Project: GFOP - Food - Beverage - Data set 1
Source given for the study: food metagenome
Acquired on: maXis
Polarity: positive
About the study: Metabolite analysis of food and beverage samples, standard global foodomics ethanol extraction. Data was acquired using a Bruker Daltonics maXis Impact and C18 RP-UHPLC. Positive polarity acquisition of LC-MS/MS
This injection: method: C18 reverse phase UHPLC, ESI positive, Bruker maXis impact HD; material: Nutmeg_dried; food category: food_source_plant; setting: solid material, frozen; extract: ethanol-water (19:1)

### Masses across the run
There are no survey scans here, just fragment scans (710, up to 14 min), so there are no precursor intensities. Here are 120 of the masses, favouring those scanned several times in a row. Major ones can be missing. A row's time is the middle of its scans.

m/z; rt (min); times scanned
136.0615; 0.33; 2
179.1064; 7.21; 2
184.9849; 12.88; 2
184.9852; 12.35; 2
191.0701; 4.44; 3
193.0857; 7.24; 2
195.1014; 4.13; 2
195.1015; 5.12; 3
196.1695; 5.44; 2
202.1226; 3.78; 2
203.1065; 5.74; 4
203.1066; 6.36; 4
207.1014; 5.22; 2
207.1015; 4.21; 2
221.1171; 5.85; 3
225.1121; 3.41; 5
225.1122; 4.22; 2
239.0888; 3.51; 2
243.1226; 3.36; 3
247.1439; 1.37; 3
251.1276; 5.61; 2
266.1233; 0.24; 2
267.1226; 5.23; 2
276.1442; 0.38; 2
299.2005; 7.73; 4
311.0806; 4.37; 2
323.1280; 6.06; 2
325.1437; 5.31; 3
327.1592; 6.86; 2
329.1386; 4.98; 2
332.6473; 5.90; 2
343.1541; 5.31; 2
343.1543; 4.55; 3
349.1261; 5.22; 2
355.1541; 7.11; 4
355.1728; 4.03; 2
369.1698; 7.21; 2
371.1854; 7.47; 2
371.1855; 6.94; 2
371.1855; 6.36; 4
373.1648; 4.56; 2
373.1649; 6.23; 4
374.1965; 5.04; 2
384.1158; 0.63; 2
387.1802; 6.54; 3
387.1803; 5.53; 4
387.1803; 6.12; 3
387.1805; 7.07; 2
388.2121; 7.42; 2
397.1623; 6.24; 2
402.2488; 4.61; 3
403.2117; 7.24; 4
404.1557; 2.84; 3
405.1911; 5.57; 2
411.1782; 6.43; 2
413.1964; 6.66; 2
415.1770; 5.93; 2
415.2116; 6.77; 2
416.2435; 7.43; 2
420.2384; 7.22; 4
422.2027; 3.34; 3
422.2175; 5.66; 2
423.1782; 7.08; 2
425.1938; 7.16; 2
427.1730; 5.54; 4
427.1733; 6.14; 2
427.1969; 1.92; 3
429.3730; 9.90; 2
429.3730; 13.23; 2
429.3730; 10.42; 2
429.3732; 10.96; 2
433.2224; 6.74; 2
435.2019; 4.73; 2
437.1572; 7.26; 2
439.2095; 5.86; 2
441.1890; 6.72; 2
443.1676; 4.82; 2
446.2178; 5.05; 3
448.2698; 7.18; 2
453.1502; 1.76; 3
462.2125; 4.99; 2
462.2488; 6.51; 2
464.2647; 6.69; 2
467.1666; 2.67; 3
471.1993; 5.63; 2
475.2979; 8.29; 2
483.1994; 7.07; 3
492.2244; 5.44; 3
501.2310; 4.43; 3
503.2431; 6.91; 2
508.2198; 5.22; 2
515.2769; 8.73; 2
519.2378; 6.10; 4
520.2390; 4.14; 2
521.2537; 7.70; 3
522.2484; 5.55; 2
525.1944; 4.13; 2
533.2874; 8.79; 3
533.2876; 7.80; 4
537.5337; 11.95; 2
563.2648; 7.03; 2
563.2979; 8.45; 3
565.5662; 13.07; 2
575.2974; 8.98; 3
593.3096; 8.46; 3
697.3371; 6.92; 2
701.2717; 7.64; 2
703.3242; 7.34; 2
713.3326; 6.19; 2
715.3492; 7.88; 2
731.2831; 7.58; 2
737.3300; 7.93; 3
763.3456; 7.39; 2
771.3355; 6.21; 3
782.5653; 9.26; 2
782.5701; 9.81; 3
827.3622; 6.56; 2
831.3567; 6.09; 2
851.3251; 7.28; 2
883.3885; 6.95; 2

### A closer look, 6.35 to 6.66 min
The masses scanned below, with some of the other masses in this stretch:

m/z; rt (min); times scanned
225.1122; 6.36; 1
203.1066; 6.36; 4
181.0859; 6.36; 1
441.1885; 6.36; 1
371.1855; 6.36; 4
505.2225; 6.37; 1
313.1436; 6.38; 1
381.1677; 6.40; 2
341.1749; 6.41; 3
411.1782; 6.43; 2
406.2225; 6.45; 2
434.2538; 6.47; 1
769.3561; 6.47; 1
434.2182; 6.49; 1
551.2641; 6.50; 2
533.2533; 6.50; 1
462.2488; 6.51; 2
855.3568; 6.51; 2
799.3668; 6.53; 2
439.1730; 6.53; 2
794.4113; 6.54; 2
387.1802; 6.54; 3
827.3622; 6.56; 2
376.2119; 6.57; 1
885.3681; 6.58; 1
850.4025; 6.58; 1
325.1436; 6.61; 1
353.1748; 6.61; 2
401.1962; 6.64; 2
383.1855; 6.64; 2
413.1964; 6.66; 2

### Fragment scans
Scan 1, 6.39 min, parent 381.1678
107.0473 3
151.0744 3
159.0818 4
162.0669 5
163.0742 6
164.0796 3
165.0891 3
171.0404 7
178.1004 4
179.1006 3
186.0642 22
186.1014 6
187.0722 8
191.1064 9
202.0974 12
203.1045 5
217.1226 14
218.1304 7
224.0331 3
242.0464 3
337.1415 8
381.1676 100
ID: Formula: undetermined. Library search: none.

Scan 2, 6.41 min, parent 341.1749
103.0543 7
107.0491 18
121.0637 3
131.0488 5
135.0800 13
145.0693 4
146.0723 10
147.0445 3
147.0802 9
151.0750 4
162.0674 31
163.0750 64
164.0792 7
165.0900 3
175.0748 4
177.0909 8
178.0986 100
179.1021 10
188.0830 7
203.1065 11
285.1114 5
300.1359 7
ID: Ion formula C21H25O4+; adduct and structure open.
Peak assignments:
m/z 103.0543 C8H7+
m/z 107.0491 C7H7O+
m/z 131.0488 C9H7O+
m/z 135.0800 C9H11O+
m/z 147.0802 C10H11O+ (C11H14O3 lost)
m/z 151.0750 C9H11O2+ (C12H14O2 lost)
m/z 162.0674 C10H10O2+•
m/z 163.0750 C10H11O2+ (C11H14O2 lost)
m/z 177.0909 C11H13O2+ (C10H12O2 lost)
m/z 178.0986 C11H14O2+•
m/z 203.1065 C13H15O2+ (C8H10O2 lost)
m/z 285.1114 C17H17O4+ (C4H8 lost)

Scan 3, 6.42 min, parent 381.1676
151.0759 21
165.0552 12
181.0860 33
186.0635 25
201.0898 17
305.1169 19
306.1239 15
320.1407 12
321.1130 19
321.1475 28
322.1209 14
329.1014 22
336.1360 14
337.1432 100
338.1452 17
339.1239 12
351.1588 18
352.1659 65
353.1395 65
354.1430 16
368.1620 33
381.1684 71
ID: Best ion formula, uncertain: C21H26NaO5+.

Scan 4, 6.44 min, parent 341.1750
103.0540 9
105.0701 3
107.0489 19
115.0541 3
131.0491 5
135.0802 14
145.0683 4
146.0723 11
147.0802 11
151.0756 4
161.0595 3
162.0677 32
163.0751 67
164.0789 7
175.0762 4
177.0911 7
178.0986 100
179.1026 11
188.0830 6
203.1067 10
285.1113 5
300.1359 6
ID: Ion formula C21H25O4+; adduct and structure open.
Peak assignments:
m/z 103.0540 C8H7+
m/z 107.0489 C7H7O+
m/z 131.0491 C9H7O+
m/z 135.0802 C9H11O+
m/z 146.0723 C10H10O+•
m/z 147.0802 C10H11O+ (C11H14O3 lost)
m/z 151.0756 C9H11O2+ (C12H14O2 lost)
m/z 162.0677 C10H10O2+•
m/z 163.0751 C10H11O2+ (C11H14O2 lost)
m/z 177.0911 C11H13O2+ (C10H12O2 lost)
m/z 178.0986 C11H14O2+•
m/z 203.1067 C13H15O2+ (C8H10O2 lost)
m/z 285.1113 C17H17O4+ (C4H8 lost)

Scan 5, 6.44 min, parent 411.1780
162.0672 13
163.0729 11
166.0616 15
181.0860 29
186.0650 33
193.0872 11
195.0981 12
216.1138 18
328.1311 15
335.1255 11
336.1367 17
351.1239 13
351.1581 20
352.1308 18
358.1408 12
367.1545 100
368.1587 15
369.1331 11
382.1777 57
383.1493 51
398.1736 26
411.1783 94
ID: Best ion formula, uncertain: C22H28NaO6+. A better scan would help confirm this.

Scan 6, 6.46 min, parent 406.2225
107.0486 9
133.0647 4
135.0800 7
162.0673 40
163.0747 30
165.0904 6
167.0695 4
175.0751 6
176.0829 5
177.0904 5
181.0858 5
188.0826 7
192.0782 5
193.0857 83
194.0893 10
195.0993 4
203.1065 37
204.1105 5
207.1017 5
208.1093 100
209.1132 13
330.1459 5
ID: [M+NH4]+ of C22H28O6; best candidate, uncertain: C=CCc1ccc(OC(C)C(O)c2cc(OC)c(OC)c(OC)c2)c(OC)c1.
Peak assignments:
m/z 107.0486 C7H7O+
m/z 133.0647 C9H9O+
m/z 135.0800 C9H11O+
m/z 162.0673 C10H10O2+•
m/z 163.0747 C10H11O2+
m/z 165.0904 C10H13O2+
m/z 167.0695 C9H11O3+
m/z 175.0751 C11H11O2+
m/z 177.0904 C11H13O2+
m/z 181.0858 C10H13O3+
m/z 193.0857 C11H13O3+
m/z 203.1065 C13H15O2+
m/z 207.1017 C12H15O3+ (C10H17NO3 lost)
m/z 208.1093 C12H16O3+•
Ranked candidates for C22H28O6 [M+NH4]+:
C=CCc1ccc(OC(C)C(O)c2cc(OC)c(OC)c(OC)c2)c(OC)c1 (55%)
none of these (45%)

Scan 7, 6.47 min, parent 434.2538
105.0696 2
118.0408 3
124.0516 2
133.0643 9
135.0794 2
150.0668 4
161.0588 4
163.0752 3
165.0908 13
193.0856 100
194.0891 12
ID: C24H36NO6+; most likely C24H32O6 as [M+NH4]+. No structure assigned. Likely class: Benzene and substituted derivatives.
Peak assignments:
m/z 133.0643 C9H9O+
m/z 165.0908 C10H13O2+
m/z 193.0856 C11H13O3+
Ranked candidates for C24H32O6 [M+NH4]+:
C=CCc1cc(OC)c(OC(C)C(OCC)c2ccc(OC)c(OC)c2)c(OC)c1 (in silico) (13%)
C=CCc1cc(OC)c(OC(C)C(OC(C)C)c2ccc(O)c(OC)c2)c(OC)c1 (13%)
none of these (74%)

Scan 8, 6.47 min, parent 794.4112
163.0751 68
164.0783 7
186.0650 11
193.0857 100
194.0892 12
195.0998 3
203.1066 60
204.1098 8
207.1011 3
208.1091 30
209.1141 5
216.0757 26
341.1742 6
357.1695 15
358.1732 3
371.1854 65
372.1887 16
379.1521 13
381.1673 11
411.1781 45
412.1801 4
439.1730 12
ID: C44H60NO12+; most likely C22H28O6 as [2M+NH4]+. No structure assigned. This ion alone may not settle the call.
Peak assignments:
m/z 163.0751 C10H11O2+
m/z 193.0857 C11H13O3+
m/z 203.1066 C13H15O2+
m/z 208.1091 C12H16O3+•
m/z 341.1742 C21H25O4+
m/z 357.1695 C21H25O5+
m/z 371.1854 C22H27O5+
m/z 379.1521 C23H23O5+
m/z 411.1781 C24H27O6+
m/z 439.1730 C25H27O7+

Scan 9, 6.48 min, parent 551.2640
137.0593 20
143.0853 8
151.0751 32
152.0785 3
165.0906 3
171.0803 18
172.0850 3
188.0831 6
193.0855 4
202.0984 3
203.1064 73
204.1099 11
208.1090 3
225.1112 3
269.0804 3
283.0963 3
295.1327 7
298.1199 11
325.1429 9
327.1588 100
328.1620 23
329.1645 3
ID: Best ion formula, uncertain: C32H39O8+.
Peak assignments:
m/z 137.0593 C8H9O2+
m/z 143.0853 C11H11+
m/z 151.0751 C9H11O2+
m/z 171.0803 C12H11O+
m/z 193.0855 C11H13O3+
m/z 203.1064 C13H15O2+
m/z 295.1327 C19H19O3+
m/z 298.1199 C18H18O4+•
m/z 325.1429 C20H21O4+
m/z 327.1588 C20H23O4+

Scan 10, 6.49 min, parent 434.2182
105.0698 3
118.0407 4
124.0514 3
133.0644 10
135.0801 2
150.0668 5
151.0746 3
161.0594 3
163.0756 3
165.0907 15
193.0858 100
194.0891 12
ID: C23H32NO7+; most likely C23H28O7 as [M+NH4]+. No structure assigned.
Peak assignments:
m/z 133.0644 C9H9O+
m/z 165.0907 C10H13O2+
m/z 193.0858 C11H13O3+
Ranked candidates for C23H28O7 [M+NH4]+:
C=CCc1cc(OC)c(OC(C)C(OC(C)=O)c2ccc(O)c(OC)c2)c(OC)c1 (18%)
none of these (82%)

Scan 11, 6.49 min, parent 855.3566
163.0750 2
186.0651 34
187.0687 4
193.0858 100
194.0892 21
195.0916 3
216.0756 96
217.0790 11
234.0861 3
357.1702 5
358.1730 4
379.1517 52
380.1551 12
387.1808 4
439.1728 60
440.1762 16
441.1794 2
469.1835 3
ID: Elutes with scan 10, and the two masses fit one molecule, C23H28O7, as [M+NH4]+ there and [2M+Na]+ here. So this ion is probably C46H56NaO14+.
Peak assignments:
m/z 186.0651 C10H11NaO2+•
m/z 193.0858 C11H13O3+
m/z 216.0756 C11H13NaO3+•
m/z 357.1702 C21H25O5+
m/z 379.1517 C21H24NaO5+
m/z 387.1808 C22H27O6+

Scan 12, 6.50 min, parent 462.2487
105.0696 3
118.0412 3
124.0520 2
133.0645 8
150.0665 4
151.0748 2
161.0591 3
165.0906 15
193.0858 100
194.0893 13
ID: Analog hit: Fragransin B2 | COc1cc(C2OC(c3cc(OC)c(O)c(OC)c3)C(C)C2C)cc(OC)c1O | [M+CH3CN+H]+ | delta +16.0313 | +CH4. Likely C23H32O7, observed as [M+CH3CN+H]+. The link is tentative.
Peak assignments:
m/z 105.0696 C8H9+
m/z 133.0645 C9H9O+
m/z 151.0748 C9H11O2+
m/z 161.0591 C10H9O2+
m/z 165.0906 C10H13O2+
m/z 193.0858 C11H13O3+

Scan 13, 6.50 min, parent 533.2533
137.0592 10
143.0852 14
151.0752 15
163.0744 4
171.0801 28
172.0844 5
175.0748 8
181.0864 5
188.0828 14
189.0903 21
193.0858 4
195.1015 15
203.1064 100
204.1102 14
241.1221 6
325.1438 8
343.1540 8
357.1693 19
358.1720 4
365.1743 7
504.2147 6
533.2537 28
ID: Low-mass fragments fit 143.0852 C11H11+. Formula candidates: C24H41N2O9S+, score 0.37. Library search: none.

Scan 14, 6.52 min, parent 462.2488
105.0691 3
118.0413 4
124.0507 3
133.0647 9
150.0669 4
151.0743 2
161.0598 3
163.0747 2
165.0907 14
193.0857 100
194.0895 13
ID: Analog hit: Fragransin B2 | COc1cc(C2OC(c3cc(OC)c(O)c(OC)c3)C(C)C2C)cc(OC)c1O | [M+CH3CN+H]+ | delta +16.0313 | +CH4. Formula C23H32O7, [M+CH3CN+H]+. The scaffold is a hypothesis.
Peak assignments:
m/z 105.0691 C8H9+
m/z 133.0647 C9H9O+
m/z 151.0743 C9H11O2+
m/z 161.0598 C10H9O2+
m/z 163.0747 C10H11O2+
m/z 165.0907 C10H13O2+
m/z 193.0857 C11H13O3+

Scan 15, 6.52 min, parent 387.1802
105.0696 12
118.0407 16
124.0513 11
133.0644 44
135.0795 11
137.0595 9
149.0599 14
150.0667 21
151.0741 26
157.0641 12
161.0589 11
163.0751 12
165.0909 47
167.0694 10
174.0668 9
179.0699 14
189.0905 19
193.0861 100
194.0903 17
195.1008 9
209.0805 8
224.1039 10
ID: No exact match. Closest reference: 2-(4-Allyl-2,6-dimethoxyphenoxy)-1-(3,4,5-trimethoxyphenyl)-1-propanol, C=CCc1cc(OC)c(OC(C)C(O)c2cc(OC)c(OC)c(OC)c2)c(OC)c1 ([M+H-H2O]+ 401.1959), shifted by -14.0157 (-CH2). Ion formula C22H27O6+. The scaffold is a hypothesis.
Peak assignments:
m/z 105.0696 C8H9+
m/z 118.0407 C8H6O+•
m/z 124.0513 C7H8O2+•
m/z 133.0644 C9H9O+
m/z 135.0795 C9H11O+
m/z 137.0595 C8H9O2+
m/z 149.0599 C9H9O2+
m/z 150.0667 C9H10O2+•
m/z 161.0589 C10H9O2+
m/z 163.0751 C10H11O2+
m/z 165.0909 C10H13O2+
m/z 179.0699 C10H11O3+
m/z 193.0861 C11H13O3+ (C11H14O3 lost)
m/z 195.1008 C11H15O3+ (C11H12O3 lost)
m/z 209.0805 C11H13O4+ (C11H14O2 lost)

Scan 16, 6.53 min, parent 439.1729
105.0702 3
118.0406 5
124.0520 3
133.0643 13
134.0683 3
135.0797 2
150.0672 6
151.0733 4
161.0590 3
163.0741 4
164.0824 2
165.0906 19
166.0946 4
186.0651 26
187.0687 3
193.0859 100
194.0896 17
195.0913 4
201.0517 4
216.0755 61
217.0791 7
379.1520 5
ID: Comes out with scan 10, and together they fit one molecule, C23H28O7, as [M+NH4]+ there and [M+Na]+ here. [M+Na]+ of C23H28O7; a weak lead is C=CCc1cc(OC)c(OC(C)C(OC(C)=O)c2ccc(O)c(OC)c2)c(OC)c1 or something close to it.
Peak assignments:
m/z 133.0643 C9H9O+
m/z 165.0906 C10H13O2+
m/z 186.0651 C10H11NaO2+•
m/z 193.0859 C11H13O3+
m/z 216.0755 C11H13NaO3+•
m/z 379.1520 C21H24NaO5+ (C2H4O2 lost)
Ranked candidates for C23H28O7 [M+Na]+:
C=CCc1cc(OC)c(OC(C)C(OC(C)=O)c2ccc(O)c(OC)c2)c(OC)c1 (36%)
none of these (64%)

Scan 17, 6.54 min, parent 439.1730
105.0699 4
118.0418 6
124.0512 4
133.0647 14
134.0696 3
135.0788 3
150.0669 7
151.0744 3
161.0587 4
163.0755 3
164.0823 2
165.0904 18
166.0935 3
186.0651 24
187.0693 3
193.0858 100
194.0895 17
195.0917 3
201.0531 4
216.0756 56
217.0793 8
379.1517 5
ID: Appears at about the same time as scan 10, and the two masses fit one molecule, C23H28O7, as [M+NH4]+ there and [M+Na]+ here. The ion is then C23H28NaO7+.
Peak assignments:
m/z 105.0699 C8H9+
m/z 133.0647 C9H9O+
m/z 165.0904 C10H13O2+
m/z 186.0651 C10H11NaO2+•
m/z 193.0858 C11H13O3+
m/z 216.0756 C11H13NaO3+•
m/z 379.1517 C21H24NaO5+ (C2H4O2 lost)

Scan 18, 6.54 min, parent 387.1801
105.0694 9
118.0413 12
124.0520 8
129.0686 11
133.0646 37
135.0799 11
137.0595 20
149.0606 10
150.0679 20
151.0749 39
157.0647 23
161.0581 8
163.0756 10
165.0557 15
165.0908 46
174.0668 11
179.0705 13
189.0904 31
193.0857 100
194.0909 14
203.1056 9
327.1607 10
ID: Ion formula C22H27O6+; adduct and structure open.
Peak assignments:
m/z 105.0694 C8H9+
m/z 118.0413 C8H6O+•
m/z 133.0646 C9H9O+
m/z 135.0799 C9H11O+
m/z 137.0595 C8H9O2+
m/z 150.0679 C9H10O2+•
m/z 151.0749 C9H11O2+
m/z 157.0647 C11H9O+
m/z 163.0756 C10H11O2+
m/z 165.0908 C10H13O2+
m/z 174.0668 C11H10O2+•
m/z 179.0705 C10H11O3+
m/z 189.0904 C12H13O2+ (C10H14O4 lost)
m/z 193.0857 C11H13O3+ (C11H14O3 lost)
m/z 203.1056 C13H15O2+ (C9H12O4 lost)
Ranked candidates for C22H28O7 [M+H-H2O]+:
C=CCc1cc(OC)c(OC(C)C(O)c2cc(OC)c(O)c(OC)c2)c(OC)c1 (10%)
C=CCc1cc(OC)c(OC(C)C(O)c2cc(O)c(OC)c(OC)c2)c(OC)c1 (6%)
none of these (84%)

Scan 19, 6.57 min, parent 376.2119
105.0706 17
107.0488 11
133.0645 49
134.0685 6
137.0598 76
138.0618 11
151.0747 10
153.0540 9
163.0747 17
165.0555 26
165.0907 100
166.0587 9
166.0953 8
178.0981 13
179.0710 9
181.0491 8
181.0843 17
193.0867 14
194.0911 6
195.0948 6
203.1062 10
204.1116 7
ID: [M+NH4]+ of C21H26O5; best candidate, uncertain: CC=Cc1cc(OC)c(OC(C)Cc2ccc(O)c(OC)c2)c(OC)c1.
Peak assignments:
m/z 105.0706 C8H9+
m/z 107.0488 C7H7O+
m/z 133.0645 C9H9O+
m/z 137.0598 C8H9O2+
m/z 151.0747 C9H11O2+
m/z 153.0540 C8H9O3+
m/z 163.0747 C10H11O2+
m/z 165.0907 C10H13O2+
m/z 178.0981 C11H14O2+•
m/z 179.0710 C10H11O3+ (C11H19NO2 lost)
m/z 181.0491 C9H9O4+ (C12H21NO lost)
m/z 203.1062 C13H15O2+ (C8H15NO3 lost)
Ranked candidates for C21H26O5 [M+NH4]+:
CC=Cc1cc(OC)c(OC(C)Cc2ccc(O)c(OC)c2)c(OC)c1 (52%)
C=CCC1=CC(OC)(C(C)Cc2ccc(O)c(OC)c2)C(OC)=CC1=O (4%)
none of these (44%)

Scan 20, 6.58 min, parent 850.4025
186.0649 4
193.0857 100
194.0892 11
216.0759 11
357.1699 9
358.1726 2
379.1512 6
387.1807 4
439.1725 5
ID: Appears at about the same time as scan 16, and the two masses fit one molecule, C23H28O7, as [M+Na]+ there and [2M+NH4]+ here. [2M+NH4]+ of C23H28O7; a weak lead is C=CCc1cc(OC)c(OC(C)C(OC(C)=O)c2ccc(O)c(OC)c2)c(OC)c1 or something close to it. This ion alone may not settle the call.
Peak assignments:
m/z 193.0857 C11H13O3+
m/z 357.1699 C21H25O5+
m/z 387.1807 C22H27O6+

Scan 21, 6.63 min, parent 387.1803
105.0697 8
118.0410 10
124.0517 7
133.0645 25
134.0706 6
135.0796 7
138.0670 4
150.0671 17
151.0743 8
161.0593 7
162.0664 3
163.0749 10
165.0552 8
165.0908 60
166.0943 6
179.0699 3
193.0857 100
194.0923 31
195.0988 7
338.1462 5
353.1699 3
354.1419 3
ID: Ion formula C22H27O6+; adduct and structure open.
Peak assignments:
m/z 105.0697 C8H9+
m/z 118.0410 C8H6O+•
m/z 133.0645 C9H9O+
m/z 135.0796 C9H11O+
m/z 150.0671 C9H10O2+•
m/z 151.0743 C9H11O2+
m/z 161.0593 C10H9O2+
m/z 163.0749 C10H11O2+
m/z 165.0552 C9H9O3+
m/z 165.0908 C10H13O2+
m/z 193.0857 C11H13O3+ (C11H14O3 lost)

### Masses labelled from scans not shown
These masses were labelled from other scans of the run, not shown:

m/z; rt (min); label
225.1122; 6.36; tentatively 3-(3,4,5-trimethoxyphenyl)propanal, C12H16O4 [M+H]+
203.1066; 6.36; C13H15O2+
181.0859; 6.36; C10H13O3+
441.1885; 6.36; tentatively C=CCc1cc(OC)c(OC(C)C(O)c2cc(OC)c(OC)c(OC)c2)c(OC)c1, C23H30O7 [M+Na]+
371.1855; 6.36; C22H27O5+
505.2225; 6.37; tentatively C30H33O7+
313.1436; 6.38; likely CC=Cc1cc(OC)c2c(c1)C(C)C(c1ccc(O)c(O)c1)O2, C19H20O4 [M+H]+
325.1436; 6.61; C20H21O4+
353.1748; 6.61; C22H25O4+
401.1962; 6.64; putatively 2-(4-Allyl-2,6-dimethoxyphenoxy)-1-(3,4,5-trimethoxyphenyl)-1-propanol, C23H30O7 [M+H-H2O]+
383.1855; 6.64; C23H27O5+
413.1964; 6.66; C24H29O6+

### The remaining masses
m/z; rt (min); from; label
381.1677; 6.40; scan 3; tentatively C21H26NaO5+
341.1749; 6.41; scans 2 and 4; C21H25O4+
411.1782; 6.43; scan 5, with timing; probably [M+Na]+ of the molecule that gives 406.2225 (C22H28O6)
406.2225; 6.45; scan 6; tentatively C=CCc1ccc(OC(C)C(O)c2cc(OC)c(OC)c(OC)c2)c(OC)c1, C22H28O6 [M+NH4]+
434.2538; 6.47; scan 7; probably C24H32O6 [M+NH4]+
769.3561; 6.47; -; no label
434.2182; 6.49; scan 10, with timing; probably [M+NH4]+ of the molecule that gives 439.1730 (C23H28O7)
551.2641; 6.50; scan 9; tentatively C32H39O8+
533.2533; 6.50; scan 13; no label
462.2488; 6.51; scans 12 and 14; probably C23H32O7 [M+CH3CN+H]+
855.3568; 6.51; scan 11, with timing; probably [2M+Na]+ of the molecule that gives 439.1730 (C23H28O7)
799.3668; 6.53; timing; probably [2M+Na]+ of the molecule that gives 406.2225 (C22H28O6)
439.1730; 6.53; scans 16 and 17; tentatively C=CCc1cc(OC)c(OC(C)C(OC(C)=O)c2ccc(O)c(OC)c2)c(OC)c1 or an isomer, C23H28O7 [M+Na]+
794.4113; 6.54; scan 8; probably C22H28O6 [2M+NH4]+
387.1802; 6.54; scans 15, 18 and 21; C22H27O6+
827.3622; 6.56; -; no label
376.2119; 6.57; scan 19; tentatively CC=Cc1cc(OC)c(OC(C)Cc2ccc(O)c(OC)c2)c(OC)c1, C21H26O5 [M+NH4]+
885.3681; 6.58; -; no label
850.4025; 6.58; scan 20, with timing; probably [2M+NH4]+ of the molecule that gives 439.1730 (C23H28O7)

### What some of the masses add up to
- At 6.45 min, 3 masses probably come from one molecule, tentatively C=CCc1ccc(OC(C)C(O)c2cc(OC)c(OC)c(OC)c2)c(OC)c1 (C22H28O6): 406.2225 [M+NH4]+, 411.1782 [M+Na]+ and 799.3668 [2M+Na]+.
- At 6.53 min, 4 masses probably come from one molecule, tentatively C=CCc1cc(OC)c(OC(C)C(OC(C)=O)c2ccc(O)c(OC)c2)c(OC)c1 or an isomer (C23H28O7): 439.1730 [M+Na]+, 434.2182 [M+NH4]+, 855.3568 [2M+Na]+ and 850.4025 [2M+NH4]+.